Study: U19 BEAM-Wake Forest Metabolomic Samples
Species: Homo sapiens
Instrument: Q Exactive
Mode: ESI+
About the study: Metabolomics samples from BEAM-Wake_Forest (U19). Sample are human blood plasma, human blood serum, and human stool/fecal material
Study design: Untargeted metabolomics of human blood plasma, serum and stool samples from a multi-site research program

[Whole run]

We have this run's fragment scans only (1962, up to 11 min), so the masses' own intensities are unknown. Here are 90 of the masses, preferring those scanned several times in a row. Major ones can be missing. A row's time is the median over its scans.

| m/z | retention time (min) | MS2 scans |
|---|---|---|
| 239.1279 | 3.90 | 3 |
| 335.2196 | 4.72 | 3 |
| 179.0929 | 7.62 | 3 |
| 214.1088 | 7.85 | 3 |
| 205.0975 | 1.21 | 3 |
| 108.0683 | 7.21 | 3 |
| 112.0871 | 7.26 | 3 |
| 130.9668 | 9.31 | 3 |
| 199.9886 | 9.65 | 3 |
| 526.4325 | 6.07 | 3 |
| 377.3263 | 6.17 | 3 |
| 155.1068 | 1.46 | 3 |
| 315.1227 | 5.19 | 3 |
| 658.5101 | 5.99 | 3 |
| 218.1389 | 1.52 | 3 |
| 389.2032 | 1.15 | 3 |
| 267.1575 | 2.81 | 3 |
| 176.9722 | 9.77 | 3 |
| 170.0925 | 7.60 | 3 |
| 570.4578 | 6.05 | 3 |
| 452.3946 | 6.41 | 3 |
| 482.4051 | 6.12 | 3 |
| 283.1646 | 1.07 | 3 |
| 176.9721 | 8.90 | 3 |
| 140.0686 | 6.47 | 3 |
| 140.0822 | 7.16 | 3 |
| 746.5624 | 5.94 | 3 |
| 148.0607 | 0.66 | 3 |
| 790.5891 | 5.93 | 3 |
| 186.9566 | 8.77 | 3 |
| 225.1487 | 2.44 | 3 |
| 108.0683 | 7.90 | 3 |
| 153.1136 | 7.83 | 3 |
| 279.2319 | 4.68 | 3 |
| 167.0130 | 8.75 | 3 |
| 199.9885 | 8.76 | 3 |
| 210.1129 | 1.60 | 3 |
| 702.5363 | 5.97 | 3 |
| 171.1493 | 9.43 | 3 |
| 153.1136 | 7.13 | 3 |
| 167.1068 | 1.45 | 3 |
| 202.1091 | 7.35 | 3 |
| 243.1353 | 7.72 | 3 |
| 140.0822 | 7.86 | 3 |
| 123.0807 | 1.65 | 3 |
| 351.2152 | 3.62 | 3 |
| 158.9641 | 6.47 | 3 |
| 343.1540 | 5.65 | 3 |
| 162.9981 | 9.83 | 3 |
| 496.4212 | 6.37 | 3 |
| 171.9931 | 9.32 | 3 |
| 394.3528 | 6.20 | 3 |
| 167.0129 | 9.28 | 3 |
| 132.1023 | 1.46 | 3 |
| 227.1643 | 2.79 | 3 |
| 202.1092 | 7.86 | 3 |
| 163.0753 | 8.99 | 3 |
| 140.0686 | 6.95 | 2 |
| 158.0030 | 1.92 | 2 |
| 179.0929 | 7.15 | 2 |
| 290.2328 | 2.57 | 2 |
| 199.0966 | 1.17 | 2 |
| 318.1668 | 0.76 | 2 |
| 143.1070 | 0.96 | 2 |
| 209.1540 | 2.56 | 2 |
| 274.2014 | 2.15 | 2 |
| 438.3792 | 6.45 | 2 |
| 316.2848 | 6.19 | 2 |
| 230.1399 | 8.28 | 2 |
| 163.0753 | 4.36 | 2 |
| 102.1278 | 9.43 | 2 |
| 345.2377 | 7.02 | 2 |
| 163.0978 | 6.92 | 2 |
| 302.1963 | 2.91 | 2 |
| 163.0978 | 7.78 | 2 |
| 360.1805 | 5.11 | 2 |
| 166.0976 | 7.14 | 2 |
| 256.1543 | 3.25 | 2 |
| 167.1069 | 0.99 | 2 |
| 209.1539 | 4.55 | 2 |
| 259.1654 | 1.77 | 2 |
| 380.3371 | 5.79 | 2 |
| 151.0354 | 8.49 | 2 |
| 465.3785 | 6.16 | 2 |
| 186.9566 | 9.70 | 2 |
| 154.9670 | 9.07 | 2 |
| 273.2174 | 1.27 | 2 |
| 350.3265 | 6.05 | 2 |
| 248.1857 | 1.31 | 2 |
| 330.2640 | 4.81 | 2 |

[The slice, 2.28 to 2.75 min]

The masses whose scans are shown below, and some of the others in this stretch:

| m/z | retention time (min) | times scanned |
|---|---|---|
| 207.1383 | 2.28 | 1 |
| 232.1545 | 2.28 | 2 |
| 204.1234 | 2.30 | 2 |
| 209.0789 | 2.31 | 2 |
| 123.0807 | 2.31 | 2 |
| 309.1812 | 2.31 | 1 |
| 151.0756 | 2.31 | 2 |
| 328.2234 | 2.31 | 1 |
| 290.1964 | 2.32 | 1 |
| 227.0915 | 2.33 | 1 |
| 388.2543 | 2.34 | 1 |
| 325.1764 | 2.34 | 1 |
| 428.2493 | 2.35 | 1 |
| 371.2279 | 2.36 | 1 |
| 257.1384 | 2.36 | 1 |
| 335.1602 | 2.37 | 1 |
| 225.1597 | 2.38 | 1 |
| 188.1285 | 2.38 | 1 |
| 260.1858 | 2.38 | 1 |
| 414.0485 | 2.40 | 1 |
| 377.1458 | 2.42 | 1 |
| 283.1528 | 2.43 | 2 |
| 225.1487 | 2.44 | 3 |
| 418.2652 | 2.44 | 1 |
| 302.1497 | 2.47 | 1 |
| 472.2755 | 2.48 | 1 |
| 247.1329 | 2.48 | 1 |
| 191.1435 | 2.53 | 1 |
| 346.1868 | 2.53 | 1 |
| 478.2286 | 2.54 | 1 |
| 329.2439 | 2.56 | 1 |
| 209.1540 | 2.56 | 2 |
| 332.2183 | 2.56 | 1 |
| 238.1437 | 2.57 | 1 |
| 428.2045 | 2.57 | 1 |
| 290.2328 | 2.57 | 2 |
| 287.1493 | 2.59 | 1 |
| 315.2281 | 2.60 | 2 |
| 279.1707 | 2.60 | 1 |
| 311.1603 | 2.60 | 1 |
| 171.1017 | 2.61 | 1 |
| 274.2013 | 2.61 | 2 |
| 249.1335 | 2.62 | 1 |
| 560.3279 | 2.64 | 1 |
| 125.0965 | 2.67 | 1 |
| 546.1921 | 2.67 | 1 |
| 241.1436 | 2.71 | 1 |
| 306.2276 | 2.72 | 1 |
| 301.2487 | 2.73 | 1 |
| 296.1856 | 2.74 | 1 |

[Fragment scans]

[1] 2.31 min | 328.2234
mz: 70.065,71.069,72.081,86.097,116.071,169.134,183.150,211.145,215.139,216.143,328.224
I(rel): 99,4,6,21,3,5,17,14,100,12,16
C16H30N3O4+; most likely C16H29N3O4 as [M+H]+. No structure assigned.
Structure candidates for C16H29N3O4 [M+H]+, most likely first:
Ile-Pro-Val, CCC(C)C(N)C(=O)N1CCCC1C(=O)NC(C(=O)O)C(C)C 28%
Leu-Pro-Val, CC(C)CC(N)C(=O)N1CCCC1C(=O)NC(C(=O)O)C(C)C 10%
CCC(C)C(NC(=O)C1CCCN1C(=O)C(N)C(C)C)C(=O)O 3%
something else 59%
Peak formulas, by exact mass:
328.224: C16H30N3O4+ precursor
215.139: C10H19N2O3+
211.145: C11H19N2O2+
183.150: C10H19N2O+
169.134: C9H17N2O+
86.097: C5H12N+
72.081: C4H10N+
70.065: C4H8N+

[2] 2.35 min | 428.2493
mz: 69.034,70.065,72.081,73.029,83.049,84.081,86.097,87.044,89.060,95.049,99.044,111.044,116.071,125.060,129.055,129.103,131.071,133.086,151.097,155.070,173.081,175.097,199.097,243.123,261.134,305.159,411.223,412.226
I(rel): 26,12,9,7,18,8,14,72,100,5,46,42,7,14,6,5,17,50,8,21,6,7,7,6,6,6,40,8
The ion is C18H38NO10+.
Peak formulas, by exact mass:
411.223: C18H35O10+ (loss of NH3)
199.097: C10H15O4+
175.097: C8H15O4+
173.081: C8H13O4+
155.070: C8H11O3+
151.097: C6H15O4+
133.086: C6H13O3+
131.071: C6H11O3+
129.055: C6H9O3+
125.060: C7H9O2+
111.044: C6H7O2+
99.044: C5H7O2+
95.049: C6H7O+
89.060: C4H9O2+
87.044: C4H7O2+
83.049: C5H7O+
73.029: C3H5O2+
69.034: C4H5O+

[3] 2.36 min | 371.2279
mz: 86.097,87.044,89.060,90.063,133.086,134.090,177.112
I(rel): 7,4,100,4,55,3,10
Best structure, with high confidence: Octaethylene glycol, OCCOCCOCCOCCOCCOCCOCCOCCO (C16H34O9, [M+H]+). Class: Organooxygen compounds.
Structure candidates for C16H34O9 [M+H]+, most likely first:
Octaethylene glycol, OCCOCCOCCOCCOCCOCCOCCOCCO 91%
something else 9%
Peak formulas, by exact mass:
177.112: C8H17O4+ (piece *CCOCCOCCOCCO)
133.086: C6H13O3+ (piece *CCOCCOCCO)
89.060: C4H9O2+ (piece *CCOCCO)

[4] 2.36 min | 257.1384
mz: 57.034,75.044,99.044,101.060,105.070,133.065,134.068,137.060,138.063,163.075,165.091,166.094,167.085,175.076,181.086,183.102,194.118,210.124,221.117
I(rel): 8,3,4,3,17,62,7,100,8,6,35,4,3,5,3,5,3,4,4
C13H21O5+; most likely C13H20O5 as [M+H]+. No structure assigned.
Structure candidates for C13H20O5 [M+H]+, most likely first:
2-[4-(3-Hydroxypropyl)-2-methoxyphenoxy]-1,3-propanediol, COc1cc(CCCO)ccc1OC(CO)CO 18%
something else 82%
Peak formulas, by exact mass:
183.102: C10H15O3+ (loss of C3H6O2)
175.076: C11H11O2+
165.091: C10H13O2+ (loss of C3H8O3)
163.075: C10H11O2+
137.060: C8H9O2+
133.065: C9H9O+
105.070: C8H9+
99.044: C5H7O2+
57.034: C3H5O+

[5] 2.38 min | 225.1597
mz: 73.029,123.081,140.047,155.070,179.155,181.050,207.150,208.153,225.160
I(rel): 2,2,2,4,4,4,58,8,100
C12H21N2O2+; most likely C12H20N2O2 as [M+H]+. No structure assigned.
Peak formulas, by exact mass:
225.160: C12H21N2O2+ precursor
207.150: C12H19N2O+ (loss of H2O)
179.155: C11H19N2+ (loss of CH2O2)

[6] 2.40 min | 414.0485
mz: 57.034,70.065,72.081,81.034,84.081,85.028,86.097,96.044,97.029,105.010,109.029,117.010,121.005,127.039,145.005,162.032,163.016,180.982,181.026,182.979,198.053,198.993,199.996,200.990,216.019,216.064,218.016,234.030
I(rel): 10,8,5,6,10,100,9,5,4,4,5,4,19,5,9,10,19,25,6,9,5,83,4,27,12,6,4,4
The ion is C12H23Cl3NO8+. Class: Organooxygen compounds.
Peak formulas, by exact mass:
234.030: C6H14Cl2NO4+
216.064: C6H15ClNO5+
216.019: C6H12Cl2NO3+
198.993: C6H9Cl2O3+
198.053: C6H13ClNO4+
181.026: C6H10ClO4+
180.982: C6H7Cl2O2+
163.016: C6H8ClO3+
162.032: C6H9ClNO2+
145.005: C6H6ClO2+
127.039: C6H7O3+
121.005: C4H6ClO2+
109.029: C6H5O2+
85.028: C4H5O2+
81.034: C5H5O+
57.034: C3H5O+

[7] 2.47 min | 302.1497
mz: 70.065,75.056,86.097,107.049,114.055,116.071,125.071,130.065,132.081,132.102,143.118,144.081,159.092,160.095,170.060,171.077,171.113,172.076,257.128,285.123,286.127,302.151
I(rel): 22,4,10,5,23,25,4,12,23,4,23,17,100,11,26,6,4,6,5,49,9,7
Level 3: C16H19N3O3 | [M+H]+ | trp-pro or isomer | NC(Cc1c[nH]c2ccccc12)C(=O)N1CCCC1C(=O)O.
Peak formulas, by exact mass:
302.151: C16H20N3O3+ precursor
285.123: C16H17N2O3+ (loss of NH3)
257.128: C15H17N2O2+ (loss of CH3NO)
170.060: C11H8NO+
159.092: C10H11N2+
144.081: C10H10N+
132.081: C9H10N+

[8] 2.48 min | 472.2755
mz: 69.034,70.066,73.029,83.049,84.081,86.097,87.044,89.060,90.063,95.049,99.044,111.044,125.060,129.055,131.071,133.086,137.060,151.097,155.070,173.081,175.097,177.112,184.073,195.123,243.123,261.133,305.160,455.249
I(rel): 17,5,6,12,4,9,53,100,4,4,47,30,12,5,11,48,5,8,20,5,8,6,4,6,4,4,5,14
The ion is C20H42NO11+.
Peak formulas, by exact mass:
455.249: C20H39O11+ (loss of NH3)
195.123: C8H19O5+
177.112: C8H17O4+
175.097: C8H15O4+
173.081: C8H13O4+
155.070: C8H11O3+
151.097: C6H15O4+
137.060: C8H9O2+
133.086: C6H13O3+
131.071: C6H11O3+
129.055: C6H9O3+
125.060: C7H9O2+
111.044: C6H7O2+
99.044: C5H7O2+
95.049: C6H7O+
89.060: C4H9O2+
87.044: C4H7O2+
83.049: C5H7O+
73.029: C3H5O2+
69.034: C4H5O+

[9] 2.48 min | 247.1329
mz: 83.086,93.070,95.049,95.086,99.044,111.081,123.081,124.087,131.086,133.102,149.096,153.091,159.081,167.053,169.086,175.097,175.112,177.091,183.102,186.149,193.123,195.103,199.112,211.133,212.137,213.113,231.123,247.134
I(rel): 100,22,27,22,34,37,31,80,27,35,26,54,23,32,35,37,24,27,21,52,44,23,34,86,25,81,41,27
The ion is C15H19O3+.
Peak formulas, by exact mass:
247.134: C15H19O3+ precursor
199.112: C14H15O+ (loss of CH4O2)
195.103: C11H15O3+ (loss of C4H4)
193.123: C12H17O2+ (loss of C3H2O)
183.102: C10H15O3+ (loss of C5H4)
177.091: C11H13O2+ (loss of C4H6O)
175.112: C12H15O+ (loss of C3H4O2)
169.086: C9H13O3+ (loss of C6H6)
159.081: C11H11O+ (loss of C4H8O2)
153.091: C9H13O2+ (loss of C6H6O)
149.096: C10H13O+ (loss of C5H6O2)
133.102: C10H13+
131.086: C10H11+
123.081: C8H11O+
111.081: C7H11O+
99.044: C5H7O2+
95.086: C7H11+
95.049: C6H7O+
93.070: C7H9+
83.086: C6H11+

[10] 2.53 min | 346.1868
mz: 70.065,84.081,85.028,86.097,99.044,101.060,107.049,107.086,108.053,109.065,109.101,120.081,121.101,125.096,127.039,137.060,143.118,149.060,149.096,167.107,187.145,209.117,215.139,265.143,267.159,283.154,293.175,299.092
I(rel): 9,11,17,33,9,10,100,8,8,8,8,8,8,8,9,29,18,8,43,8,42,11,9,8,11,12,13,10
The ion is C16H28NO7+.
Peak formulas, by exact mass:
283.154: C15H23O5+ (loss of CH5NO2)
267.159: C15H23O4+ (loss of CH5NO3)
265.143: C15H21O4+
209.117: C12H17O3+
167.107: C10H15O2+
149.096: C10H13O+
149.060: C9H9O2+
137.060: C8H9O2+
127.039: C6H7O3+
125.096: C8H13O+
121.101: C9H13+
109.101: C8H13+
109.065: C7H9O+
107.086: C8H11+
107.049: C7H7O+
101.060: C5H9O2+
99.044: C5H7O2+
85.028: C4H5O2+

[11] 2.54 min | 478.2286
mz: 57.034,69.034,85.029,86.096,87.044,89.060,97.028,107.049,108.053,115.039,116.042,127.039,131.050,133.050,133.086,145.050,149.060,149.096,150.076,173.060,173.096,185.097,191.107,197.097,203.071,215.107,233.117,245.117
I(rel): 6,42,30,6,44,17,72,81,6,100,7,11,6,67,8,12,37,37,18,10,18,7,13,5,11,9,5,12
The ion is C21H36NO11+. Class: Fatty Acyls.
Peak formulas, by exact mass:
245.117: C15H17O3+
233.117: C14H17O3+
215.107: C14H15O2+
203.071: C12H11O3+
197.097: C14H13O+
191.107: C12H15O2+
185.097: C13H13O+
173.096: C12H13O+
173.060: C11H9O2+
150.076: C5H12NO4+
149.096: C10H13O+
149.060: C9H9O2+
145.050: C6H9O4+
133.086: C6H13O3+
133.050: C5H9O4+
131.050: C9H7O+
127.039: C6H7O3+
115.039: C5H7O3+
107.049: C7H7O+
97.028: C5H5O2+
89.060: C4H9O2+
87.044: C4H7O2+
85.029: C4H5O2+
69.034: C4H5O+
57.034: C3H5O+

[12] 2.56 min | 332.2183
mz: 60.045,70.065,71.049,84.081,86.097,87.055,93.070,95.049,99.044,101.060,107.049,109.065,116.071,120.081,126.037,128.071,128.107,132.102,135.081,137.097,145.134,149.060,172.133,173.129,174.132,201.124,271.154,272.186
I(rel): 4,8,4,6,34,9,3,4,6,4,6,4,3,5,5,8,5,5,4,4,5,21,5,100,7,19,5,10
C15H30N3O5+; most likely C15H29N3O5 as [M+H]+. No structure assigned.
Structure candidates for C15H29N3O5 [M+H]+, most likely first:
Ser-Ile-Ile, CCC(C)C(NC(=O)C(NC(=O)C(N)CO)C(C)CC)C(=O)O 16%
Ser-Ile-Leu, CCC(C)C(NC(=O)C(N)CO)C(=O)NC(CC(C)C)C(=O)O 10%
Ser-Leu-Leu, CC(C)CC(NC(=O)C(CC(C)C)NC(=O)C(N)CO)C(=O)O 4%
Ser-Leu-Ile, CCC(C)C(NC(=O)C(CC(C)C)NC(=O)C(N)CO)C(=O)O 4%
something else 66%
Peak formulas, by exact mass:
272.186: C14H26NO4+ (loss of CH4N2O)
271.154: C14H23O5+ (loss of CH7N3)
201.124: C9H17N2O3+
173.129: C8H17N2O2+
172.133: C9H18NO2+
149.060: C9H9O2+
145.134: C7H17N2O+
132.102: C6H14NO2+
128.107: C7H14NO+
128.071: C6H10NO2+
120.081: C8H10N+
107.049: C7H7O+
99.044: C5H7O2+
95.049: C6H7O+
87.055: C3H7N2O+
86.097: C5H12N+
84.081: C5H10N+
70.065: C4H8N+

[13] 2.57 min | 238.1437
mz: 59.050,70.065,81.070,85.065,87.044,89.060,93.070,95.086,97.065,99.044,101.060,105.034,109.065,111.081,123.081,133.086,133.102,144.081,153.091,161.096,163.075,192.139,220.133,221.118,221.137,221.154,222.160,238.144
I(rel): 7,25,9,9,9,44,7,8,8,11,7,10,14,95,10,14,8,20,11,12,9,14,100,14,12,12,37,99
The ion is C13H20NO3+.
Peak formulas, by exact mass:
238.144: C13H20NO3+ precursor
221.118: C13H17O3+ (loss of NH3)
220.133: C13H18NO2+ (loss of H2O)
192.139: C12H18NO+ (loss of CH2O2)
163.075: C10H11O2+ (loss of C3H9NO)
161.096: C11H13O+ (loss of C2H7NO2)
153.091: C9H13O2+ (loss of C4H7NO)
144.081: C10H10N+
133.102: C10H13+
123.081: C8H11O+
111.081: C7H11O+
109.065: C7H9O+
105.034: C7H5O+
101.060: C5H9O2+
99.044: C5H7O2+
97.065: C6H9O+
95.086: C7H11+
93.070: C7H9+
87.044: C4H7O2+
85.065: C5H9O+
81.070: C6H9+
70.065: C4H8N+
59.050: C3H7O+

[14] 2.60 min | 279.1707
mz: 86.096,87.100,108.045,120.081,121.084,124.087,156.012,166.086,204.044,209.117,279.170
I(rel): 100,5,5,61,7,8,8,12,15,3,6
Tentative: H-Leu-Phe-OH (C15H22N2O3, [M+H]+), c1ccccc1CC(NC(=O)C(N)CC(C)C)C(=O)O, or a close isomer. Compound class: Organic acids and derivatives > Carboxylic acids and derivatives.
Peak formulas, by exact mass:
279.170: C15H23N2O3+ precursor
166.086: C9H12NO2+
120.081: C8H10N+
86.096: C5H12N+

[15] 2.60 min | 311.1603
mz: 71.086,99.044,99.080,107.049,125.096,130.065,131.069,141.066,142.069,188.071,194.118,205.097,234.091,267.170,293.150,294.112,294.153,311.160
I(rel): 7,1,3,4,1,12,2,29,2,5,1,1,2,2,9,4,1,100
C15H23N2O5+ fits the precursor's mass; [M+H]+ of C15H22N2O5. Structure not assigned.
Peak formulas, by exact mass:
311.160: C15H23N2O5+ precursor
293.150: C15H21N2O4+ (loss of H2O)
267.170: C14H23N2O3+ (loss of CO2)
205.097: C11H13N2O2+
194.118: C11H16NO2+
141.066: C6H9N2O2+
130.065: C9H8N+
125.096: C8H13O+
107.049: C7H7O+
99.080: C6H11O+
71.086: C5H11+

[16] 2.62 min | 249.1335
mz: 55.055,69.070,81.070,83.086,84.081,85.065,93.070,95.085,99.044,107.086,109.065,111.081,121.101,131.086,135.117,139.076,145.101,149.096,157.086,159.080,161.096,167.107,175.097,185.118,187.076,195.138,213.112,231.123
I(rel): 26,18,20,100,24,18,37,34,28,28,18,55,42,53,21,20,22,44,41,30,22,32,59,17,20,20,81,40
Formula only (level 4): C11H20O6, [M+H]+.
Peak formulas, by exact mass:
231.123: C11H19O5+ (loss of H2O)
213.112: C11H17O4+ (loss of 2 H2O)
185.118: C10H17O3+ (loss of CH2O2 + H2O)
175.097: C8H15O4+ (loss of C3H6O2)
167.107: C10H15O2+
159.080: C11H11O+
157.086: C8H13O3+ (loss of C3H8O3)
149.096: C10H13O+
139.076: C8H11O2+
135.117: C10H15+
131.086: C10H11+
121.101: C9H13+
111.081: C7H11O+
109.065: C7H9O+
107.086: C8H11+
99.044: C5H7O2+
95.085: C7H11+
93.070: C7H9+
85.065: C5H9O+
83.086: C6H11+
81.070: C6H9+
69.070: C5H9+
55.055: C4H7+

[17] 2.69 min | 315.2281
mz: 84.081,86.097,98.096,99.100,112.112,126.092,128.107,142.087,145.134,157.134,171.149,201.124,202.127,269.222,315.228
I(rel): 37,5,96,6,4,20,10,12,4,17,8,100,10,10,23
Ion formula probably C16H31N2O4+.
Peak formulas, by exact mass:
315.228: C16H31N2O4+ precursor
269.222: C15H29N2O2+ (loss of CH2O2)
201.124: C9H17N2O3+
171.149: C9H19N2O+
157.134: C8H17N2O+
142.087: C7H12NO2+
128.107: C7H14NO+
126.092: C7H12NO+
98.096: C6H12N+
86.097: C5H12N+
84.081: C5H10N+

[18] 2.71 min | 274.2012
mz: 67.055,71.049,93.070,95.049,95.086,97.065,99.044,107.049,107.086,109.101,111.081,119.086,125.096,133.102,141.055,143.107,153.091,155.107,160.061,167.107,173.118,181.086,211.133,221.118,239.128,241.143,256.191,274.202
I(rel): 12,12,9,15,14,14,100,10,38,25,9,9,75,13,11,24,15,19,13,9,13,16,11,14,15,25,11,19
C14H28NO4+; most likely C14H24O4 as [M+NH4]+. No structure assigned.
Peak formulas, by exact mass:
274.202: C14H28NO4+ precursor
256.191: C14H26NO3+ (loss of H2O)
211.133: C12H19O3+
173.118: C9H17O3+
160.061: C6H10NO4+
155.107: C9H15O2+
143.107: C8H15O2+
141.055: C7H9O3+
133.102: C10H13+
125.096: C8H13O+
119.086: C9H11+
111.081: C7H11O+
109.101: C8H13+
107.086: C8H11+
107.049: C7H7O+
99.044: C5H7O2+
97.065: C6H9O+
95.086: C7H11+
95.049: C6H7O+
93.070: C7H9+
71.049: C4H7O+
67.055: C5H7+

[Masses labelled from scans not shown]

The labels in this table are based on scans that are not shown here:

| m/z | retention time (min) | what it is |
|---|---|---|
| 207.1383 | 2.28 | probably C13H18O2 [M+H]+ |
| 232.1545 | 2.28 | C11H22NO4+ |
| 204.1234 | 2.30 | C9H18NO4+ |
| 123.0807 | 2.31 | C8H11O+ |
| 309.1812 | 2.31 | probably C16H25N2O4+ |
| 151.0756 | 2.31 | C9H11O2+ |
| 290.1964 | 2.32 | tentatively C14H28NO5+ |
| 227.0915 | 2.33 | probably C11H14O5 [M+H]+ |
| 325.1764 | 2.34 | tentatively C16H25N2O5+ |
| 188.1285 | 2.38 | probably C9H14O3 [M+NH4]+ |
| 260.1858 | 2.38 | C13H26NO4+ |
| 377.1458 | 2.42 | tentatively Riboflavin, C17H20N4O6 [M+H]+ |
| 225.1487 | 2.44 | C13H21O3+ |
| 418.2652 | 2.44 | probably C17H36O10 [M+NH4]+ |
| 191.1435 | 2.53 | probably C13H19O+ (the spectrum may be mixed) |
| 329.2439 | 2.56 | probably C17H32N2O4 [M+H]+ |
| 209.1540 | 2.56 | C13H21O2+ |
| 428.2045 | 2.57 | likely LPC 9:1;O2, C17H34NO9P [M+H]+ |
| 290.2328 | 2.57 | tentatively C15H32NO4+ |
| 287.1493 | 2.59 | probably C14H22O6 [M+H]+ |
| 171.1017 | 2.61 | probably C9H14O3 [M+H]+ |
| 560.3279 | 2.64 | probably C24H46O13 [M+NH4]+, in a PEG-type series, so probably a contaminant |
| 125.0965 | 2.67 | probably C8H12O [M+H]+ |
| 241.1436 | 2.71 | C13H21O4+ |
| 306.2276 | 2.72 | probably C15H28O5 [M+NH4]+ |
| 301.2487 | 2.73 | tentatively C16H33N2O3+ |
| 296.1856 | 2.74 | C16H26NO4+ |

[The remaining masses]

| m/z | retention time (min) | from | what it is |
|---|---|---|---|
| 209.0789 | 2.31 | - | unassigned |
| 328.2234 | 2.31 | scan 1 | probably C16H29N3O4 [M+H]+ |
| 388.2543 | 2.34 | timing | probably [M+NH4]+ of the molecule that gives 371.2279 (Octaethylene glycol), usually a lab contaminant |
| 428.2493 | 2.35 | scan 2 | C18H38NO10+, in a PEG-type series, so probably a contaminant |
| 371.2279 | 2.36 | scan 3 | Octaethylene glycol, C16H34O9 [M+H]+, usually a lab contaminant |
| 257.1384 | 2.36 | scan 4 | probably C13H20O5 [M+H]+ |
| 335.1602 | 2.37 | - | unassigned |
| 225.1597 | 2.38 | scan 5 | probably C12H20N2O2 [M+H]+ |
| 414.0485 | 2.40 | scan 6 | C12H23Cl3NO8+ |
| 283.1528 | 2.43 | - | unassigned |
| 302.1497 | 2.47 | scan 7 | tentatively trp-pro or an isomer, C16H19N3O3 [M+H]+ |
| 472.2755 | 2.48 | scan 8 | C20H42NO11+, in a PEG-type series, so probably a contaminant |
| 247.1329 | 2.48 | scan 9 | C15H19O3+ |
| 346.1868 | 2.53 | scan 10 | C16H28NO7+ |
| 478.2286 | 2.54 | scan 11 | C21H36NO11+ |
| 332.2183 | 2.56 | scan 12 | probably C15H29N3O5 [M+H]+ |
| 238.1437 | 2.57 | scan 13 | C13H20NO3+ |
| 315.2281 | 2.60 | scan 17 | tentatively C16H31N2O4+ |
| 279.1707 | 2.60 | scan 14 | tentatively H-Leu-Phe-OH or an isomer, C15H22N2O3 [M+H]+ |
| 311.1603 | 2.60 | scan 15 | probably C15H22N2O5 [M+H]+ |
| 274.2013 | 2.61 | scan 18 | probably C14H24O4 [M+NH4]+ |
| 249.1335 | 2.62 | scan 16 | probably C11H20O6 [M+H]+ |
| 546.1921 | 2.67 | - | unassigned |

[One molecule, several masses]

- At 2.36 min, 2 masses probably come from one molecule, Octaethylene glycol (C16H34O9), usually a lab contaminant: 371.2279 [M+H]+ and 388.2543 [M+NH4]+.